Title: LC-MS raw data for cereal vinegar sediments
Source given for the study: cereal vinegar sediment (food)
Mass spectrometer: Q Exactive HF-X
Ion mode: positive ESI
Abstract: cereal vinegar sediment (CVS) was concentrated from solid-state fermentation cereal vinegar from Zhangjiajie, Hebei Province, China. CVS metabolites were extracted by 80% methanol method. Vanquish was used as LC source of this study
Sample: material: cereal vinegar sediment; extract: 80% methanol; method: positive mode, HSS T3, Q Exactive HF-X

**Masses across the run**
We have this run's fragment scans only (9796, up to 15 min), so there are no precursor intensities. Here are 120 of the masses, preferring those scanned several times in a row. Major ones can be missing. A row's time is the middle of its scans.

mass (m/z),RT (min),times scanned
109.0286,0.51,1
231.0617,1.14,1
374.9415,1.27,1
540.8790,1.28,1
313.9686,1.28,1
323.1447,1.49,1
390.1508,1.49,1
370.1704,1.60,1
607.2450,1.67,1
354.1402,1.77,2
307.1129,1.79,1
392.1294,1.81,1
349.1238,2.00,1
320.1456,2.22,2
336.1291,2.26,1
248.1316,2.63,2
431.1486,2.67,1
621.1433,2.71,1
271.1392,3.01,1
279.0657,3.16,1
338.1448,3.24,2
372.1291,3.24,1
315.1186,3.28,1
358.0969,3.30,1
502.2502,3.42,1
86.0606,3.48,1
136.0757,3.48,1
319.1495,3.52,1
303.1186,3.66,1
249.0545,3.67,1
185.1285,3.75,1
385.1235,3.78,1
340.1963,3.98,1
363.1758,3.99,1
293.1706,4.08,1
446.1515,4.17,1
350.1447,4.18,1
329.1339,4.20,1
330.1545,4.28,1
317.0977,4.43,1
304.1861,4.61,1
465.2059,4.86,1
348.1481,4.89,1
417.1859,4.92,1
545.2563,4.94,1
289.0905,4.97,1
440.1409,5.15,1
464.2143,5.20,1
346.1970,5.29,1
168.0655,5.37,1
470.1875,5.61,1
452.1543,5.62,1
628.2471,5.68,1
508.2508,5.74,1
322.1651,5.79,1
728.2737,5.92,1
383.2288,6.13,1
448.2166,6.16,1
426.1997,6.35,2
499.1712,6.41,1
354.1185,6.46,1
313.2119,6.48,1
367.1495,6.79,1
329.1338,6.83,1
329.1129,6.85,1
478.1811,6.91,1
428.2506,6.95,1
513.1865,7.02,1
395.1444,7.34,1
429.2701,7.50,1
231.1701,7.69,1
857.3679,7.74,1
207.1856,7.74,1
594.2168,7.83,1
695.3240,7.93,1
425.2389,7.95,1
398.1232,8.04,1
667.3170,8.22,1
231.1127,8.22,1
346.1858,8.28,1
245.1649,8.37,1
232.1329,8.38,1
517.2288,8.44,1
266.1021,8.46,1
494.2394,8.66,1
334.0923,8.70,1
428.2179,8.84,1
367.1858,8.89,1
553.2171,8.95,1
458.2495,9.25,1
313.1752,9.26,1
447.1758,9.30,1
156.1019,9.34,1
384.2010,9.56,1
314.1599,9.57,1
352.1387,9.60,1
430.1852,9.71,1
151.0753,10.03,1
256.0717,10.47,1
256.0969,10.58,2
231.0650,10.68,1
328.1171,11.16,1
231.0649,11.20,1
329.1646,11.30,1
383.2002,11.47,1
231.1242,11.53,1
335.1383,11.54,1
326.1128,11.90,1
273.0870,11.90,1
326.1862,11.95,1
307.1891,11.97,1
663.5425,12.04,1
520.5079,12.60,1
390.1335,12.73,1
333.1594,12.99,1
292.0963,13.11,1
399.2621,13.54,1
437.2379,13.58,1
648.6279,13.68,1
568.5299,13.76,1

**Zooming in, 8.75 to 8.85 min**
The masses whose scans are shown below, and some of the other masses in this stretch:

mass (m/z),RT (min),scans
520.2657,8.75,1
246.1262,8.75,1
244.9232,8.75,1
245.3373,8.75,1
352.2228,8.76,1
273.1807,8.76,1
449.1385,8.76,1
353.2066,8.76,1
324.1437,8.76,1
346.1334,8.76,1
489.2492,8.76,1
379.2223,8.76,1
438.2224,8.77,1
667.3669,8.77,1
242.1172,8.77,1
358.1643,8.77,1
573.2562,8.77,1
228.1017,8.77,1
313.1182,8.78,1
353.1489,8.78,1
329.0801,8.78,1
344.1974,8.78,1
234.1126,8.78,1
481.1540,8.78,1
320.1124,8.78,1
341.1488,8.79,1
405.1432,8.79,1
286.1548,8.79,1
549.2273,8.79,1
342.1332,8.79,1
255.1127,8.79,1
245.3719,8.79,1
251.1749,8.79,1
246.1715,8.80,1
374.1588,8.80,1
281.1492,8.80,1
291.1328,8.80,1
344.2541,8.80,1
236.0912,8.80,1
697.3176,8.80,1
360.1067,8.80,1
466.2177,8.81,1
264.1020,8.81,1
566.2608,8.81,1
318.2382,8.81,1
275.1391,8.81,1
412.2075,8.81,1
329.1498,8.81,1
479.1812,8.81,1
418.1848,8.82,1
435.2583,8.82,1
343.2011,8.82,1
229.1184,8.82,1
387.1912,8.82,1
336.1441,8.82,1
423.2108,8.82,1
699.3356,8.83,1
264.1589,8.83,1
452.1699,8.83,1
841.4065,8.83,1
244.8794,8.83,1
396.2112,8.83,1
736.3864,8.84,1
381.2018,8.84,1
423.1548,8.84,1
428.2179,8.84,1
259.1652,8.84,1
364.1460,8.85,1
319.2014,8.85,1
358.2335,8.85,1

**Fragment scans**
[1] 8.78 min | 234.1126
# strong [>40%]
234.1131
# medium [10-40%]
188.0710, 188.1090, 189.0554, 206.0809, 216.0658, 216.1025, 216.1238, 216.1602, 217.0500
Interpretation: Best ion formula, uncertain: C13H16NO3+.
Peaks: 188.0710: C11H10NO2+; 189.0554: C11H9O3+; 216.1025: C13H14NO2+; 234.1131: C13H16NO3+ (precursor)

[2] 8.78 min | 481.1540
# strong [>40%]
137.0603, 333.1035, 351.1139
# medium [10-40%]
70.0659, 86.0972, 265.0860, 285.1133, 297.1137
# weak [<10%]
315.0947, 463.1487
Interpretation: Small ions: 86.0972 C5H12N+, 70.0659 C4H8N+. Possible markers: 70.0659 (proline immonium). Formula candidates: C24H25N4O5S+ 0.18.

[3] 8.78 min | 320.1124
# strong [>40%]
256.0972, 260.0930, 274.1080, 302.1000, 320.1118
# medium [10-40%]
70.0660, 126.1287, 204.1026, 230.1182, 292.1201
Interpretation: Likely formula C16H17NO6 ([M+H]+, ion C16H18NO6+).
Peaks: 70.0660: C4H8N+; 204.1026: C12H14NO2+; 230.1182: C14H16NO2+; 256.0972: C15H14NO3+; 260.0930: C14H14NO4+; 274.1080: C15H16NO4+; 292.1201: C15H18NO5+; 320.1118: C16H18NO6+ (precursor)

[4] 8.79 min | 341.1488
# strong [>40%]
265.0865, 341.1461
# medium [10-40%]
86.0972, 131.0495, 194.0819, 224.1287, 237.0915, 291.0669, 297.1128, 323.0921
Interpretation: Small ions: 86.0972 C5H12N+. Possible markers: 86.0972 (leucine or isoleucine immonium).

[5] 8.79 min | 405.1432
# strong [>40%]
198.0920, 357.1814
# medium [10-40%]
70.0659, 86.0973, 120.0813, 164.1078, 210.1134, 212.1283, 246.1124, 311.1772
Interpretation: Small ions: 164.1078 C10H14NO+, 120.0813 C8H10N+, 86.0973 C5H12N+, 70.0659 C4H8N+. Possible markers: 120.0813 (phenylalanine immonium), 86.0973 (leucine or isoleucine immonium), 70.0659 (proline immonium).

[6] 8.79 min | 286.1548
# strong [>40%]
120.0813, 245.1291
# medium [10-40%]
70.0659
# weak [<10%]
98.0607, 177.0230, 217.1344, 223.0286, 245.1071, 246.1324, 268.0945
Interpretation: Best ion formula, uncertain: C16H20N3O2+.
Peaks: 70.0659: C4H8N+; 98.0607: C5H8NO+; 120.0813: C8H10N+; 217.1344: C13H17N2O+; 245.1291: C14H17N2O2+

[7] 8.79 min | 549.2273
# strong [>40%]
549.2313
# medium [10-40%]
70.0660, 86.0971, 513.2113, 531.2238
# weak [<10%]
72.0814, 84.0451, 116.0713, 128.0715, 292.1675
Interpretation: Small ions: 128.0715 C6H10NO2+, 116.0713 C5H10NO2+, 86.0971 C5H12N+, 84.0451 C4H6NO+, 72.0814 C4H10N+, 70.0660 C4H8N+. Possible markers: 86.0971 (leucine or isoleucine immonium), 84.0451 (glutamate or glutamine fragment), 70.0660 (proline immonium).

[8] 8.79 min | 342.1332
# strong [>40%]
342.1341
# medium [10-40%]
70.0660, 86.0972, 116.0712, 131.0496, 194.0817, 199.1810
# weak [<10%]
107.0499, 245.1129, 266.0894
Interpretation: Small ions: 116.0712 C5H10NO2+, 107.0499 C7H7O+, 86.0972 C5H12N+, 70.0660 C4H8N+. Possible markers: 86.0972 (leucine or isoleucine immonium), 70.0660 (proline immonium).

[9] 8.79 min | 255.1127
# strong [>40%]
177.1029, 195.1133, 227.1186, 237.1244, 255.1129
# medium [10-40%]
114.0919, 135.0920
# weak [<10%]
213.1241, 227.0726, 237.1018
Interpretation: Composition C15H15N2O2+; not identified further. Another ion of the same compound would help confirm this.

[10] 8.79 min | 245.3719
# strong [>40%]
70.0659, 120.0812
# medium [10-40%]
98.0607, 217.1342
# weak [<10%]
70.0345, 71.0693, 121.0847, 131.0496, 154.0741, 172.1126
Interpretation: Unknown.

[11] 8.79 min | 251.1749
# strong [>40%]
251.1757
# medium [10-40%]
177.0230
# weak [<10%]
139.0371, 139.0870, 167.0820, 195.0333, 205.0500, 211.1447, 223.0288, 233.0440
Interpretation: Small ions: 167.0820 C8H11N2O2+, 139.0870 C7H11N2O+.

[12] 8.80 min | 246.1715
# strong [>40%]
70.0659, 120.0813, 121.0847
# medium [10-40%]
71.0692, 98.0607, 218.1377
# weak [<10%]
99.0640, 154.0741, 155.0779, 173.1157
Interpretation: Small ions: 98.0607 C5H8NO+, 70.0659 C4H8N+. Possible markers: 70.0659 (proline immonium).

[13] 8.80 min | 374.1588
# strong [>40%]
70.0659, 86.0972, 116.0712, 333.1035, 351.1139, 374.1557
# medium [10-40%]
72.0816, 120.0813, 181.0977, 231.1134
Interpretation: Small ions: 120.0813 C8H10N+, 116.0712 C5H10NO2+, 86.0972 C5H12N+, 72.0816 C4H10N+, 70.0659 C4H8N+. Possible markers: 120.0813 (phenylalanine immonium), 86.0972 (leucine or isoleucine immonium), 70.0659 (proline immonium).

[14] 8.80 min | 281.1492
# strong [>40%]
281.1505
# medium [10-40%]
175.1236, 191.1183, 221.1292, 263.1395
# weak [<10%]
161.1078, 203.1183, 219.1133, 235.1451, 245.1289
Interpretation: Composition C14H21N2O4+; not identified further.
Peaks: 161.1078: C10H13N2+; 175.1236: C11H15N2+; 191.1183: C11H15N2O+; 203.1183: C12H15N2O+; 219.1133: C12H15N2O2+; 221.1292: C12H17N2O2+; 235.1451: C13H19N2O2+; 245.1289: C14H17N2O2+; 263.1395: C14H19N2O3+; 281.1505: C14H21N2O4+ (precursor)

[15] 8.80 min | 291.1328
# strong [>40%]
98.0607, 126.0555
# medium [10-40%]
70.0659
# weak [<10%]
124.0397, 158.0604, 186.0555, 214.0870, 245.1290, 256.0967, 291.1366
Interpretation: Likely formula C15H18N2O4 ([M+H]+, ion C15H19N2O4+). Class: Carboxylic acids and derivatives.
Chance of each structure for C15H18N2O4 [M+H]+: O=CN1CCCC1C(=O)NC(Cc1ccccc1)C(=O)O (in silico), p=0.19; O=C(CN1CCCC1=O)NC(Cc1ccccc1)C(=O)O, p=0.14; none of these, p=0.67
Peaks: 70.0659: C4H8N+; 98.0607: C5H8NO+; 124.0397: C6H6NO2+; 126.0555: C6H8NO2+; 158.0604: C10H8NO+; 186.0555: C11H8NO2+; 214.0870: C13H12NO2+; 245.1290: C14H17N2O2+; 291.1366: C15H19N2O4+ (precursor)

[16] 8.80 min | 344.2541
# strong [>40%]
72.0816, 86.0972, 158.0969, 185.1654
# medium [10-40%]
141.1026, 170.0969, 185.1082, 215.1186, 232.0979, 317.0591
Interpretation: Best ion formula, uncertain: C17H34N3O4+.
Chance of each structure for C17H33N3O4 [M+H]+: Ile-Val-Leu, CCC(C)C(N)C(=O)NC(C(=O)NC(CC(C)C)C(=O)O)C(C)C, p=0.05; Leu-Val-Ile, CCC(C)C(NC(=O)C(NC(=O)C(N)CC(C)C)C(C)C)C(=O)O, p=0.03; Val-Ile-Leu, CCC(C)C(NC(=O)C(N)C(C)C)C(=O)NC(CC(C)C)C(=O)O, p=0.03; Ile-Val-Ile, CCC(C)C(N)C(=O)NC(C(=O)NC(C(=O)O)C(C)CC)C(C)C, p=0.03; none of these, p=0.86
Peaks: 72.0816: C4H10N+; 86.0972: C5H12N+; 141.1026: C7H13N2O+; 158.0969: C11H12N+; 170.0969: C12H12N+; 185.1082: C12H13N2+; 185.1654: C10H21N2O+

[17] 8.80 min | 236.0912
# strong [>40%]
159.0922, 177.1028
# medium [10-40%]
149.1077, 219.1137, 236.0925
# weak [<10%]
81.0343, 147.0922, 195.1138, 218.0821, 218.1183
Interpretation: Best ion formula, uncertain: C12H14NO4+. Much of the strong signal is not assigned to this ion.

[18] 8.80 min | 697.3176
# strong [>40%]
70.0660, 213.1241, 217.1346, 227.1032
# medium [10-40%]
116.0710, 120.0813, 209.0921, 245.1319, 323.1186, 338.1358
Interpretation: Small ions: 120.0813 C8H10N+, 116.0710 C5H10NO2+, 70.0660 C4H8N+. Possible markers: 120.0813 (phenylalanine immonium), 70.0660 (proline immonium).

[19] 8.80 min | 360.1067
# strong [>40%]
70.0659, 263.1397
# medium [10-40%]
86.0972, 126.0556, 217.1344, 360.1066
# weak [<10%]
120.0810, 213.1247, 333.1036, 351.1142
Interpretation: Best ion formula, uncertain: C16H19NNaO7+. Another ion of the same compound would help confirm this.

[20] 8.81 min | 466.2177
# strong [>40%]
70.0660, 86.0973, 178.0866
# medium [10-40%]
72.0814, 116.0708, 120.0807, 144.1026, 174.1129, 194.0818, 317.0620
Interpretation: Formula candidates: C22H32N3O8+ 0.81. The first would be C22H31N3O8 as [M+H]+. Under C22H32N3O8+: assigned ions: 194.0818 C10H12NO3+, 178.0866 C10H12NO2+, 174.1129 C8H16NO3+, 144.1026 C7H14NO2+, 120.0807 C8H10N+, 116.0708 C5H10NO2+, 86.0973 C5H12N+, 72.0814 C4H10N+, 70.0660 C4H8N+.

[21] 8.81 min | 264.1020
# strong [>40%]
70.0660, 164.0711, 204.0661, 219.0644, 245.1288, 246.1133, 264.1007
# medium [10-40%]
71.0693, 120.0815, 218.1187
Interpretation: Reads as calcium adduct ion (CaC11H18N3O2+).

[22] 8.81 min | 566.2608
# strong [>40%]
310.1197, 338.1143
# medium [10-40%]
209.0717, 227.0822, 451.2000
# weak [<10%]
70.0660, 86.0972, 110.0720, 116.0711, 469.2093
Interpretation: Likely formula C29H35N5O7 ([M+H]+, ion C29H36N5O7+). Class: Carboxylic acids and derivatives.
Chance of each structure for C29H35N5O7 [M+H]+: Cc1nc(C(=O)NC(CCC(=O)O)C(=O)NC(CC(C)C)C(=O)N2CCCC2C(=O)O)cc2c1[nH]c1ccccc12 (in silico), p=0.07; CCC(C)C(NC(=O)C(CCC(=O)O)NC(=O)c1cc2c([nH]c3ccccc32)c(C)n1)C(=O)N1CCCC1C(=O)O (in silico), p=0.07; none of these, p=0.86
Peaks: 70.0660: C4H8N+; 209.0717: C13H9N2O+; 227.0822: C13H11N2O2+; 310.1197: C17H16N3O3+; 338.1143: C18H16N3O4+; 451.2000: C24H27N4O5+

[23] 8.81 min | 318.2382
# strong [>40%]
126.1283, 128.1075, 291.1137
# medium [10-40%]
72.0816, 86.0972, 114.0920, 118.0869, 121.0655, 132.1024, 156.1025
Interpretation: Small ions: 156.1025 C8H14NO2+, 132.1024 C6H14NO2+, 128.1075 C7H14NO+, 126.1283 C8H16N+, 118.0869 C5H12NO2+, 114.0920 C6H12NO+, 86.0972 C5H12N+, 72.0816 C4H10N+. Possible markers: 86.0972 (leucine or isoleucine immonium).

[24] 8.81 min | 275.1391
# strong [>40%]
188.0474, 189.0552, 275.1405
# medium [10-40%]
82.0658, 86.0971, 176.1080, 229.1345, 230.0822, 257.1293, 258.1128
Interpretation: Composition C15H19N2O3+; not identified further.
Peaks: 82.0658: C5H8N+; 86.0971: C5H12N+; 176.1080: C11H14NO+; 188.0474: C11H8O3+•; 189.0552: C11H9O3+; 229.1345: C14H17N2O+; 230.0822: C13H12NO3+; 257.1293: C15H17N2O2+; 258.1128: C15H16NO3+; 275.1405: C15H19N2O3+ (precursor)

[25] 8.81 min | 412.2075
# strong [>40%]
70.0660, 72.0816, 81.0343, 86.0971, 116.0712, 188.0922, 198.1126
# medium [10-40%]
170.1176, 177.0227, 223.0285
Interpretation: Small ions: 116.0712 C5H10NO2+, 86.0971 C5H12N+, 81.0343 C5H5O+, 72.0816 C4H10N+, 70.0660 C4H8N+. Possible markers: 86.0971 (leucine or isoleucine immonium), 70.0660 (proline immonium). Formula candidates: C19H30N3O7+ 0.27.

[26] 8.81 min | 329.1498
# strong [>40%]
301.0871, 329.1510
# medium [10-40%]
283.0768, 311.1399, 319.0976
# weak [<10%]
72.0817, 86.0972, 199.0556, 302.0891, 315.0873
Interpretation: Best ion formula, uncertain: C18H21N2O4+. Another ion of the same compound would help confirm this. Much of the strong signal is not assigned to this ion.

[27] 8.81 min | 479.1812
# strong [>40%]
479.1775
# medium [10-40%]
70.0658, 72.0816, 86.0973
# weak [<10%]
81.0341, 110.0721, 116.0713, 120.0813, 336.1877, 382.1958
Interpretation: Small ions: 120.0813 C8H10N+, 116.0713 C5H10NO2+, 110.0721 C5H8N3+, 86.0973 C5H12N+, 81.0341 C5H5O+, 72.0816 C4H10N+, 70.0658 C4H8N+. Possible markers: 120.0813 (phenylalanine immonium), 110.0721 (histidine immonium), 86.0973 (leucine or isoleucine immonium).

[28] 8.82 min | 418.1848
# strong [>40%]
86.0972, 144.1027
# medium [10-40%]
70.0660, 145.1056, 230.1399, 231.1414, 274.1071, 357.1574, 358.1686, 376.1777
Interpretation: Small ions: 144.1027 C7H14NO2+, 86.0972 C5H12N+, 70.0660 C4H8N+. Possible markers: 86.0972 (leucine or isoleucine immonium), 70.0660 (proline immonium).

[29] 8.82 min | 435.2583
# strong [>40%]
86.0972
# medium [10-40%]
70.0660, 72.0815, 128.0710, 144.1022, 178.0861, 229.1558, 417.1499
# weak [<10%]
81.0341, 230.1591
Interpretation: Small ions: 128.0710 C6H10NO2+, 86.0972 C5H12N+, 81.0341 C5H5O+, 72.0815 C4H10N+, 70.0660 C4H8N+. Possible markers: 86.0972 (leucine or isoleucine immonium), 70.0660 (proline immonium).

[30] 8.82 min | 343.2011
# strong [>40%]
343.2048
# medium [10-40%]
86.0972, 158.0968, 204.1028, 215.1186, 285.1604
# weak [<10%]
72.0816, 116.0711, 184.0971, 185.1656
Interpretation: Formula candidates: C20H27N2O3+ 0.56. The first would be C20H26N2O3 as [M+H]+. Under C20H27N2O3+: fragment formulas: 285.1604 C17H21N2O2+, 215.1186 C13H15N2O+, 204.1028 C12H14NO2+, 185.1656 C10H21N2O+, 184.0971 C9H14NO3+, 158.0968 C11H12N+, 116.0711 C5H10NO2+, 86.0972 C5H12N+, 72.0816 C4H10N+.

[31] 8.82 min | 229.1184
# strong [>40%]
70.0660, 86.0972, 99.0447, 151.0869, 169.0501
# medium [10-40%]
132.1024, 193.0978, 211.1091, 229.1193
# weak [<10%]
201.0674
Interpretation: Likely formula C10H16N2O4 ([M+H]+, ion C10H17N2O4+).
Peaks: 70.0660: C4H8N+; 86.0972: C5H12N+; 99.0447: C5H7O2+; 132.1024: C6H14NO2+; 151.0869: C8H11N2O+; 169.0501: C8H9O4+; 193.0978: C10H13N2O2+; 211.1091: C10H15N2O3+; 229.1193: C10H17N2O4+ (precursor)

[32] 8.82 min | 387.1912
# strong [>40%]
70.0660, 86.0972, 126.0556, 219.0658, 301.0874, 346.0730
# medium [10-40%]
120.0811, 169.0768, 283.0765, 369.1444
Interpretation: Small ions: 126.0556 C6H8NO2+, 120.0811 C8H10N+, 86.0972 C5H12N+, 70.0660 C4H8N+. Possible markers: 120.0811 (phenylalanine immonium), 86.0972 (leucine or isoleucine immonium), 70.0660 (proline immonium).

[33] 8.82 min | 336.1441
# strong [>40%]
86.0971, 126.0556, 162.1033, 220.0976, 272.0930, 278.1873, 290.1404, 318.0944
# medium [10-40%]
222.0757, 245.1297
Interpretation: Likely formula C17H21NO6 ([M+H]+, ion C17H22NO6+).
Peaks: 86.0971: C5H12N+; 126.0556: C6H8NO2+; 220.0976: C12H14NO3+; 272.0930: C15H14NO4+; 290.1404: C16H20NO4+

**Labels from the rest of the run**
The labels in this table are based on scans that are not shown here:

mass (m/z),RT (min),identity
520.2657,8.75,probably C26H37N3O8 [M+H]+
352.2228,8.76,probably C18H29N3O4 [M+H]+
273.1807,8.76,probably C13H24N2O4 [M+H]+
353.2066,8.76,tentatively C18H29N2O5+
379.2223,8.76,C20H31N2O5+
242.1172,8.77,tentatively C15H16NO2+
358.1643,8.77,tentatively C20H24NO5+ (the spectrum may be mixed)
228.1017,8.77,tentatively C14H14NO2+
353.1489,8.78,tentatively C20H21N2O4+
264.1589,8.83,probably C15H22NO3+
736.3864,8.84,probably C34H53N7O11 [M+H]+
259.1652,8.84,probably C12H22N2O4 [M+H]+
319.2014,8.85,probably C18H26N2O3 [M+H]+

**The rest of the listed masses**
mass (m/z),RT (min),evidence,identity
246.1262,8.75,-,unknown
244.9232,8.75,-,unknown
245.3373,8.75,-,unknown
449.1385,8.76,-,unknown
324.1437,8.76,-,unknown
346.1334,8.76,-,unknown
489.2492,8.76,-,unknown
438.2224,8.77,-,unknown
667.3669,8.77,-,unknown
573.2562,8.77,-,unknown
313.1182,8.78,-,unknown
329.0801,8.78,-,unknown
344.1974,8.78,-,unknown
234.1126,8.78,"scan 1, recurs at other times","tentatively C13H16NO3+ (perhaps background, or a peak's tail)"
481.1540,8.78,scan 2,unknown
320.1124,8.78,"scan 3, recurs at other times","probably C16H17NO6 [M+H]+ (perhaps background, or a peak's tail)"
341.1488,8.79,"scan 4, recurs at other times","unknown (perhaps background, or a peak's tail)"
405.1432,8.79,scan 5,unknown
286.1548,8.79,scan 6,tentatively C16H20N3O2+
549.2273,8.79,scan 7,unknown
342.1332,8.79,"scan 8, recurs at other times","unknown (perhaps background, or a peak's tail)"
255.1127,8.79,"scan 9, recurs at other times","probably C15H15N2O2+ (perhaps background, or a peak's tail)"
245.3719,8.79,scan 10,unknown
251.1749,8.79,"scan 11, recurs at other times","unknown (perhaps background, or a peak's tail)"
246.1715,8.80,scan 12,unknown
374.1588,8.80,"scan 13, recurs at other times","unknown (perhaps background, or a peak's tail)"
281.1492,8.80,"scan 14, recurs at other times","C14H21N2O4+ (perhaps background, or a peak's tail)"
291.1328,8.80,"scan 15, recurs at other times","probably C15H18N2O4 [M+H]+ (perhaps background, or a peak's tail)"
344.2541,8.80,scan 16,tentatively C17H34N3O4+
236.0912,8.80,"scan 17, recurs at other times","tentatively C12H14NO4+ (the spectrum may be mixed) (perhaps background, or a peak's tail)"
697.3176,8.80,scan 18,unknown
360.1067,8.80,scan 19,tentatively C16H19NNaO7+
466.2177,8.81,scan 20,unknown
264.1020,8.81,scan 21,probably a calcium adduct ion
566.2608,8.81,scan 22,probably C29H35N5O7 [M+H]+
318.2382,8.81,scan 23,unknown
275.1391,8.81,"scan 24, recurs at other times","C15H19N2O3+ (perhaps background, or a peak's tail)"
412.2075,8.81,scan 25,unknown
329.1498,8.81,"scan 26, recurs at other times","tentatively C18H21N2O4+ (the spectrum may be mixed) (perhaps background, or a peak's tail)"
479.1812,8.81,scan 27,unknown
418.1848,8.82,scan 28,unknown
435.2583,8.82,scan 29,unknown
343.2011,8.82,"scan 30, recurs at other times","unknown (perhaps background, or a peak's tail)"
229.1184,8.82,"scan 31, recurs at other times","probably C10H16N2O4 [M+H]+ (perhaps background, or a peak's tail)"
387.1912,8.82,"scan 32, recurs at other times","unknown (perhaps background, or a peak's tail)"
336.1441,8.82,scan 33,probably C17H21NO6 [M+H]+
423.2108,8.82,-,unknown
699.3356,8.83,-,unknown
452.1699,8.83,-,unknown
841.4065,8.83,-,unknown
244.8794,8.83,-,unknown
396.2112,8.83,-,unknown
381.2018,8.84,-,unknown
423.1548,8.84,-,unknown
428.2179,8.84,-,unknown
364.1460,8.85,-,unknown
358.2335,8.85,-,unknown